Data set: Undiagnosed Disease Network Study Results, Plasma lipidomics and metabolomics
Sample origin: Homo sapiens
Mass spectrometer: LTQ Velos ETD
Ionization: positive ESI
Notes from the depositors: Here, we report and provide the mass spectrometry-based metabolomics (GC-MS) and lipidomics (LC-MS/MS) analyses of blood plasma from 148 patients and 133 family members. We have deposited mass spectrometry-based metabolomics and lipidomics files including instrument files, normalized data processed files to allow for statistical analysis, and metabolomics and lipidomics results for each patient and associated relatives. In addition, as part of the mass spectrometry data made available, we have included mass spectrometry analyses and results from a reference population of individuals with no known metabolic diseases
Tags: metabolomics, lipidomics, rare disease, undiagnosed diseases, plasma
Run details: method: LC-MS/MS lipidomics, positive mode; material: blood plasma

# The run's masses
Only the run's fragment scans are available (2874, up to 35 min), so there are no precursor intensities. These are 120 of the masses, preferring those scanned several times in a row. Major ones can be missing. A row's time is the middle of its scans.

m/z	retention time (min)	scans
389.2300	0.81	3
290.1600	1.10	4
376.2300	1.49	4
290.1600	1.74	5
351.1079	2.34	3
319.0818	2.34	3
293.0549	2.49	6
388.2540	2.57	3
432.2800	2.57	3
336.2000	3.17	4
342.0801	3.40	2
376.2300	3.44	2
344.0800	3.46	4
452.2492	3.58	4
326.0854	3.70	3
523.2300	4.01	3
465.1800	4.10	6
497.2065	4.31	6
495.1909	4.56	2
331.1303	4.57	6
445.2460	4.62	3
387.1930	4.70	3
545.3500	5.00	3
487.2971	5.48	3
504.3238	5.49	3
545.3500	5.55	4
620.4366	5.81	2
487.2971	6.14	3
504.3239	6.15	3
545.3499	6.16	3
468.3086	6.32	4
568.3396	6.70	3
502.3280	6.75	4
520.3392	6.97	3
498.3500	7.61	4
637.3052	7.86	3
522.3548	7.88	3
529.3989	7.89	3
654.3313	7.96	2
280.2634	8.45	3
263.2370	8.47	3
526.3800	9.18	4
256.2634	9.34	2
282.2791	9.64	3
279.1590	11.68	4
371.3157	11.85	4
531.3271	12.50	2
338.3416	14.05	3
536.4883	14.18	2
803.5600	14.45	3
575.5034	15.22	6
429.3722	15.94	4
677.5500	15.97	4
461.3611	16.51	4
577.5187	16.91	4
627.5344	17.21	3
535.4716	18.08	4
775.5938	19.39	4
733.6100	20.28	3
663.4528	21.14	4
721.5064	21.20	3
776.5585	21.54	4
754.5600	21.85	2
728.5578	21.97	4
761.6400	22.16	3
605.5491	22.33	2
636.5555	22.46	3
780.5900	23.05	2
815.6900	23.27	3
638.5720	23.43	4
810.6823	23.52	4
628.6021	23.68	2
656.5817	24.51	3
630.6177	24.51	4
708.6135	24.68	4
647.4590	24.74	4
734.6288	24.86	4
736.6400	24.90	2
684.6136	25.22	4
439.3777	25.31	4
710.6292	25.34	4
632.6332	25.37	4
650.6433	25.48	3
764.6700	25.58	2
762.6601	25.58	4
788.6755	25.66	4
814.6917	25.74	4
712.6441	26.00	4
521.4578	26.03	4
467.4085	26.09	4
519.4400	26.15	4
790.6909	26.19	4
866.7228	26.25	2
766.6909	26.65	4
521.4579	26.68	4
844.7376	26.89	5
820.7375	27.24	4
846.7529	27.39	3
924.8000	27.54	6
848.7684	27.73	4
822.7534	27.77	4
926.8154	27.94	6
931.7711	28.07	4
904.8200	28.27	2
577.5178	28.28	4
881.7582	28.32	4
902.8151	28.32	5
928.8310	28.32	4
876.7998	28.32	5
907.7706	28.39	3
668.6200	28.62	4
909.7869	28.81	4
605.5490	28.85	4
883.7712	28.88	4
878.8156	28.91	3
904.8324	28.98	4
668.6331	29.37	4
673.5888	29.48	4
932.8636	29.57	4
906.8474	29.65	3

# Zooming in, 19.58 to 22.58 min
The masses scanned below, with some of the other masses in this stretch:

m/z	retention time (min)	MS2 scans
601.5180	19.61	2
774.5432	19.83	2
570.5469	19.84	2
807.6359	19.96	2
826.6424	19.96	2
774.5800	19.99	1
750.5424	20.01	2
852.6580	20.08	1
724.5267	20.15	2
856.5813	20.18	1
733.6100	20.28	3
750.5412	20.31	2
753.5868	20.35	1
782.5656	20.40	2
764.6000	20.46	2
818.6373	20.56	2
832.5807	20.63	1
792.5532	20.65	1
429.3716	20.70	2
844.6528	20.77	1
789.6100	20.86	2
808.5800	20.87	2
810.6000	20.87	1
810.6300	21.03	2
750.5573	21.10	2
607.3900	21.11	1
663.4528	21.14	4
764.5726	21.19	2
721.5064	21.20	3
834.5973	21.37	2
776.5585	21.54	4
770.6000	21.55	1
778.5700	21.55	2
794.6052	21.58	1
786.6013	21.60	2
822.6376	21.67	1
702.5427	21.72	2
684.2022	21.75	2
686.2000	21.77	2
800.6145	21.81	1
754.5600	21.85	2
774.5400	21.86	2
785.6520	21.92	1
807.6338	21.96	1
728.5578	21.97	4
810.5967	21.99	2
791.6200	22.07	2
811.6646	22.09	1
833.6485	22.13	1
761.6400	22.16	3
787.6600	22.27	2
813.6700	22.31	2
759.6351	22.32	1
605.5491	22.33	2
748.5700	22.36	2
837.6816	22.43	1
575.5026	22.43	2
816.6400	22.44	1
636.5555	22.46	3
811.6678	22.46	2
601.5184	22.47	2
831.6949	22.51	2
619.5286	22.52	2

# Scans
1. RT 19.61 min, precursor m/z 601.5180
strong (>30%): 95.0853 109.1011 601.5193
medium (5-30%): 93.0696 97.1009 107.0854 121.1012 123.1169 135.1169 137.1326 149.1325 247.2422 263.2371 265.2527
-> Likely formula C39H70O5 ([M+H-H2O]+, ion C39H69O4+).
Peak formulas, by exact mass: 93.0696 C7H9+; 95.0853 C7H11+; 97.1009 C7H13+; 107.0854 C8H11+; 109.1011 C8H13+; 121.1012 C9H13+; 123.1169 C9H15+; 135.1169 C10H15+; 137.1326 C10H17+; 149.1325 C11H17+; 247.2422 C18H31+; 263.2371 C18H31O+; 265.2527 C18H33O+; 601.5193 C39H69O4+ precursor

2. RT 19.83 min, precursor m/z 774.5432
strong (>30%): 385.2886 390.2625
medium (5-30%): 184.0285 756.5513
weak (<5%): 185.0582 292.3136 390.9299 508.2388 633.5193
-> Ion formula probably C45H77NO7P+. This scan alone may not settle the call.
Peak formulas, by exact mass: 385.2886 C29H37+; 390.2625 C23H36NO4+

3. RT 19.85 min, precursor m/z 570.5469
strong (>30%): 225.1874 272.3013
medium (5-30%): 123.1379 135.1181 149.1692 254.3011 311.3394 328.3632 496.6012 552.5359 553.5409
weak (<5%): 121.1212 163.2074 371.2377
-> Ion formula probably C35H72NO4+. This scan alone may not settle the call. Some main peaks are unassigned, so the spectrum may be mixed.

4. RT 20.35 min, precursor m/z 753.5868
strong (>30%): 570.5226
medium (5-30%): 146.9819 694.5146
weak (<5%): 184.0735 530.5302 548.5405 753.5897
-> Lipid SM 36:1;O2 (C41H83N2O6P, [M+Na]+); chains and positions are not fixed.
Peak formulas, by exact mass: 146.9819 C2H5NaO4P+; 694.5146 C38H74NNaO6P+ (loss of C3H9N); 753.5897 C41H83N2NaO6P+ precursor

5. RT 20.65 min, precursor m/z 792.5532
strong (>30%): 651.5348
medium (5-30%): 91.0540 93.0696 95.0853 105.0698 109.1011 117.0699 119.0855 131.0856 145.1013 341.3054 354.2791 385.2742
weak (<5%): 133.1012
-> PE 40:6, C45H78NO8P, [M+H]+; phosphatidylethanolamine by its class-specific fragments.
Peak formulas, by exact mass: 91.0540 C7H7+; 93.0696 C7H9+; 95.0853 C7H11+; 105.0698 C8H9+; 109.1011 C8H13+; 117.0699 C9H9+; 119.0855 C9H11+; 131.0856 C10H11+; 133.1012 C10H13+; 145.1013 C11H13+; 341.3054 C21H41O3+; 354.2791 C24H36NO+; 385.2742 C25H37O3+; 651.5348 C43H71O4+

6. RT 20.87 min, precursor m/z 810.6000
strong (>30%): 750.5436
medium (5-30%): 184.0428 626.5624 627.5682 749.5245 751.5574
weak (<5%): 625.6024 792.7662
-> Lipid PC 38:4 (C46H84NO8P, [M+H]+); chains and positions are not fixed.
Peak formulas, by exact mass: 626.5624 C38H77NO3P+; 750.5436 C43H77NO7P+ (loss of C3H8O)

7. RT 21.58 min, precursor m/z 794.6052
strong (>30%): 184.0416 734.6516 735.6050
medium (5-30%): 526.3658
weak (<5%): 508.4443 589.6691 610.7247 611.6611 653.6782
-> Ion formula probably C46H85NO7P+. This scan alone may not settle the call.
Peak formulas, by exact mass: 526.3658 C29H53NO5P+; 735.6050 C45H84O5P+ (loss of CHNO2)

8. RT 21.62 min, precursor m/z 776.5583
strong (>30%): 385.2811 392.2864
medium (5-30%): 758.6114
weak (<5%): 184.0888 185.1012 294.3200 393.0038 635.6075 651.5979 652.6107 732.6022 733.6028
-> The ion is C45H79NO7P+. This scan alone may not settle the call.

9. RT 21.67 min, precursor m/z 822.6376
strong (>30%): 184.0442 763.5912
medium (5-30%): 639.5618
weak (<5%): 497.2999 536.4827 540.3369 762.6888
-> Ion formula probably C48H89NO7P+. This scan alone may not settle the call.

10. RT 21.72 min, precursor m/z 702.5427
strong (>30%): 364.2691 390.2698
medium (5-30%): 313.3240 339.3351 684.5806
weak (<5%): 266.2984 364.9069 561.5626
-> The ion is C39H77NO7P+. Some main peaks are unassigned, so the spectrum may be mixed.

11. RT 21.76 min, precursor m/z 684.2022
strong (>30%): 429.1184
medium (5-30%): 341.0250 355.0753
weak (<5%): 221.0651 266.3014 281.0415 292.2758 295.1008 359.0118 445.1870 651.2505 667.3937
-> Reads as siloxane background ion. This scan alone may not settle the call.

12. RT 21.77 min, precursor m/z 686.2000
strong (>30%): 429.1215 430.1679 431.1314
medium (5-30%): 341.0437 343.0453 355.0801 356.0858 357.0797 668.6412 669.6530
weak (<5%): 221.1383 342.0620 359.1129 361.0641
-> Reads as siloxane background ion. This scan alone may not settle the call.

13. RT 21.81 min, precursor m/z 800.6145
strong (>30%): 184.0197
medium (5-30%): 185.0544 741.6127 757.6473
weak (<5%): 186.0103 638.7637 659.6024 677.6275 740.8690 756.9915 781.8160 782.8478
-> Ion formula probably C45H87NO8P+.

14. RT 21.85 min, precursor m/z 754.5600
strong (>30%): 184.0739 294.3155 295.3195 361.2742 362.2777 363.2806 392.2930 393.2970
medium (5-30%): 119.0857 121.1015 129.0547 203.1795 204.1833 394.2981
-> Fragments with one fitting formula: 129.0547 C6H9O3+, 121.1015 C9H13+, 119.0857 C9H11+.

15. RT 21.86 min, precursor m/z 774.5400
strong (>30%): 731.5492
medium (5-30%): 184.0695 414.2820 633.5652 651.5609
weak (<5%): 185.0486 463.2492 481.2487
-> Ion formula probably C43H78NNaO7P+. This scan alone may not settle the call. Some main peaks are unassigned, so the spectrum may be mixed.

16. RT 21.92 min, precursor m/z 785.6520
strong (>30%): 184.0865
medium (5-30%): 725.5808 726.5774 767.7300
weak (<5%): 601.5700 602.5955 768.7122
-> Likely the lipid SM 40:2;O2 (C45H89N2O6P, [M+H]+).
Peak formulas, by exact mass: 726.5774 C42H81NO6P+ (loss of C3H9N)

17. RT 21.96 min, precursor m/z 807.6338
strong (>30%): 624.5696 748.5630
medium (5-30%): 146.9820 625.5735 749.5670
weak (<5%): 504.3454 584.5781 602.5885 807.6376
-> Elutes with scan 16, and the two masses fit one molecule, C45H89N2O6P, as [M+H]+ there and [M+Na]+ here. Tentatively the lipid SM 40:2;O2 (C45H89N2O6P, [M+Na]+).
Peak formulas, by exact mass: 146.9820 C2H5NaO4P+; 748.5630 C42H80NNaO6P+ (loss of C3H9N); 807.6376 C45H89N2NaO6P+ precursor

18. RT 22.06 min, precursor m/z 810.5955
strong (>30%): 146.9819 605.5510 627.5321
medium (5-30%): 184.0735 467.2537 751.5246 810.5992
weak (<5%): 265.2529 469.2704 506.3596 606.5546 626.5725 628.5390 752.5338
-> The ion is C44H86NNaO8P+. This scan alone may not settle the call.
Peak formulas, by exact mass: 146.9819 C2H5NaO4P+; 467.2537 C23H41NaO6P+; 605.5510 C39H73O4+; 627.5321 C39H72NaO4+; 628.5390 C35H76NNaO4P+; 751.5246 C41H77NaO8P+ (loss of C3H9N); 810.5992 C44H86NNaO8P+ precursor

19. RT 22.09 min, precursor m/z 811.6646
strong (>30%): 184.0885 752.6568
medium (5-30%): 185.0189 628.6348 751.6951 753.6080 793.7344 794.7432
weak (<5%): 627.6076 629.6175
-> Tentatively the lipid SM 42:3;O2 (C47H91N2O6P, [M+H]+). This scan alone may not settle the call.

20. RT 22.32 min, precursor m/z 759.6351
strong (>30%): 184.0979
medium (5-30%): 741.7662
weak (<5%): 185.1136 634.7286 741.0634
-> Likely the lipid SM 38:1;O2 (C43H87N2O6P, [M+H]+). This scan alone may not settle the call.

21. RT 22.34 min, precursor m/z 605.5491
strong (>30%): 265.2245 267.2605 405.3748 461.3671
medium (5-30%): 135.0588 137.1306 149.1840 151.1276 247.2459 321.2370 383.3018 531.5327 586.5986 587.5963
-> Ion formula probably C39H73O4+.

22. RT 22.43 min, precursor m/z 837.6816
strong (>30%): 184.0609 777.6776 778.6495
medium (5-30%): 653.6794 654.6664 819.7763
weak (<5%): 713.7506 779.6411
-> Ion formula probably C49H94N2O6P+. This scan alone may not settle the call.
Peak formulas, by exact mass: 653.6794 C43H89O3+; 777.6776 C48H92NO4P+•; 778.6495 C47H89NO5P+ (loss of C2H5NO)

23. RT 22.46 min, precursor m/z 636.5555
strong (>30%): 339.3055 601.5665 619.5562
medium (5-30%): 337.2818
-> Reads as inorganic or metal-containing ion.

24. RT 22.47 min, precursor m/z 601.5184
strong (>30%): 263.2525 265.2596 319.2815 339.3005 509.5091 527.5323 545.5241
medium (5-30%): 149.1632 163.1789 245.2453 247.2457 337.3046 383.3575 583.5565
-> Ion formula probably C39H69O4+. This scan alone may not settle the call.

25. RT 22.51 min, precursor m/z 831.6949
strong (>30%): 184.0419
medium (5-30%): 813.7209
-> Ion formula probably C47H96N2O7P+. This scan alone may not settle the call.

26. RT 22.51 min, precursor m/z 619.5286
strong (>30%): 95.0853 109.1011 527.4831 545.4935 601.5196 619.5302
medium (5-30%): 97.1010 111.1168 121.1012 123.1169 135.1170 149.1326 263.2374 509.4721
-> Likely formula C39H70O5 ([M+H]+, ion C39H71O5+).
Peak formulas, by exact mass: 95.0853 C7H11+; 97.1010 C7H13+; 109.1011 C8H13+; 111.1168 C8H15+; 121.1012 C9H13+; 123.1169 C9H15+; 135.1170 C10H15+; 149.1326 C11H17+; 263.2374 C18H31O+; 509.4721 C36H61O+; 527.4831 C36H63O2+ (loss of C3H8O3); 545.4935 C36H65O3+ (loss of C3H6O2); 601.5196 C39H69O4+ (loss of H2O); 619.5302 C39H71O5+ precursor

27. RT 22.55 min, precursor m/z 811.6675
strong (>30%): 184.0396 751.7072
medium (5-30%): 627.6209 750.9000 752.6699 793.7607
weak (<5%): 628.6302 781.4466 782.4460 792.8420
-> Likely the lipid SM 42:3;O2 (C47H91N2O6P, [M+H]+). This scan alone may not settle the call.
Peak formulas, by exact mass: 184.0396 C11H6NO2+; 752.6699 C46H91NO4P+ (loss of CHNO2)

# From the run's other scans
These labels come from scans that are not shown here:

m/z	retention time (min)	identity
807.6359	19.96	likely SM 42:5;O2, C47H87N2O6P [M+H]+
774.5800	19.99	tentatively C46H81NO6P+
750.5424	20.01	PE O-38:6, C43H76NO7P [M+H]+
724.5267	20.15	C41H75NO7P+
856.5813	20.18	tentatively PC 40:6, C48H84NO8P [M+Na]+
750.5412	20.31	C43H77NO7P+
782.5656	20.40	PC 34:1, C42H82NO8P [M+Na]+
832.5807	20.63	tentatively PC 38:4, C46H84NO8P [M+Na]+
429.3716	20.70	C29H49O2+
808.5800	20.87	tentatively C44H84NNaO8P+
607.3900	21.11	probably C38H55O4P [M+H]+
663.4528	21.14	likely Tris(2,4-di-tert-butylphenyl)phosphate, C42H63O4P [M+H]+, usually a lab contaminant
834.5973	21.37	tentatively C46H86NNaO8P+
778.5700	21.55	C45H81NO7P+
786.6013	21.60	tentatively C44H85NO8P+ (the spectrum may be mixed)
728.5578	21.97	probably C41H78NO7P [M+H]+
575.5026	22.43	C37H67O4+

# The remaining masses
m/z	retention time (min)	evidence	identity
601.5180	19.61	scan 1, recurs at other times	probably C39H70O5 [M+H-H2O]+ (perhaps background, or a peak's tail)
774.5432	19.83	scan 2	tentatively C45H77NO7P+
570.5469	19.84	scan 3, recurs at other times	tentatively C35H72NO4+ (the spectrum may be mixed) (perhaps background, or a peak's tail)
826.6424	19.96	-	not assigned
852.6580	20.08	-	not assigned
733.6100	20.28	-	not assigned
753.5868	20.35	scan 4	SM 36:1;O2, C41H83N2O6P [M+Na]+
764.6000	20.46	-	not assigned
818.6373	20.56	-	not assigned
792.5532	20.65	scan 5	PE 40:6, C45H78NO8P [M+H]+
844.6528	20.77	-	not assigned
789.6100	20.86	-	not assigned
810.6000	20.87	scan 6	PC 38:4, C46H84NO8P [M+H]+
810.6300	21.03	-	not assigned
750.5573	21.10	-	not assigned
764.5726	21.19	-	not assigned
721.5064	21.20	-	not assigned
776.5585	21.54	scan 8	probably C45H79NO7P+
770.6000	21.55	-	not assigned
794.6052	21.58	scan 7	tentatively C46H85NO7P+
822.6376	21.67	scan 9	tentatively C48H89NO7P+
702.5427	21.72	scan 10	probably C39H77NO7P+ (the spectrum may be mixed)
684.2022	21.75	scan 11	probably a siloxane background ion
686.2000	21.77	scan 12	probably a siloxane background ion
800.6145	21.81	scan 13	tentatively C45H87NO8P+
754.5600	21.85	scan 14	not assigned
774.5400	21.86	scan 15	tentatively C43H78NNaO7P+ (the spectrum may be mixed)
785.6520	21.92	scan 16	likely SM 40:2;O2, C45H89N2O6P [M+H]+
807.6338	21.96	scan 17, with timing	probably [M+Na]+ of the molecule that gives 785.6520 (likely SM 40:2;O2)
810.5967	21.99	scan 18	probably C44H86NNaO8P+
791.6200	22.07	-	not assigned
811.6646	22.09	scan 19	tentatively SM 42:3;O2, C47H91N2O6P [M+H]+
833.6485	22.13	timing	probably [M+Na]+ of the molecule that gives 811.6646 (tentatively SM 42:3;O2)
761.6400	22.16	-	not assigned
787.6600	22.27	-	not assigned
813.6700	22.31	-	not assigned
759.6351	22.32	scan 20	likely SM 38:1;O2, C43H87N2O6P [M+H]+
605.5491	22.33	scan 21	tentatively C39H73O4+
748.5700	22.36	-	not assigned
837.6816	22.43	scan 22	tentatively C49H94N2O6P+
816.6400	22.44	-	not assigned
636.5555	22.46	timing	probably [M+NH4]+ of the molecule that gives 619.5286 (C39H70O5)
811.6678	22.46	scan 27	likely SM 42:3;O2, C47H91N2O6P [M+H]+
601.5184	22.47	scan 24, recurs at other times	tentatively C39H69O4+ (perhaps background, or a peak's tail)
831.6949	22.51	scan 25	tentatively C47H96N2O7P+
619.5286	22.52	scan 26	probably C39H70O5 [M+H]+

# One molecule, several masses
- At 21.92 min, 2 masses probably come from one molecule, likely SM 40:2;O2 (C45H89N2O6P): 785.6520 [M+H]+ and 807.6338 [M+Na]+.
- At 22.09 min, 2 masses probably come from one molecule, tentatively SM 42:3;O2 (C47H91N2O6P): 811.6646 [M+H]+ and 833.6485 [M+Na]+.
- At 22.52 min, 2 masses probably come from one molecule, C39H70O5: 619.5286 [M+H]+ and 636.5555 [M+NH4]+.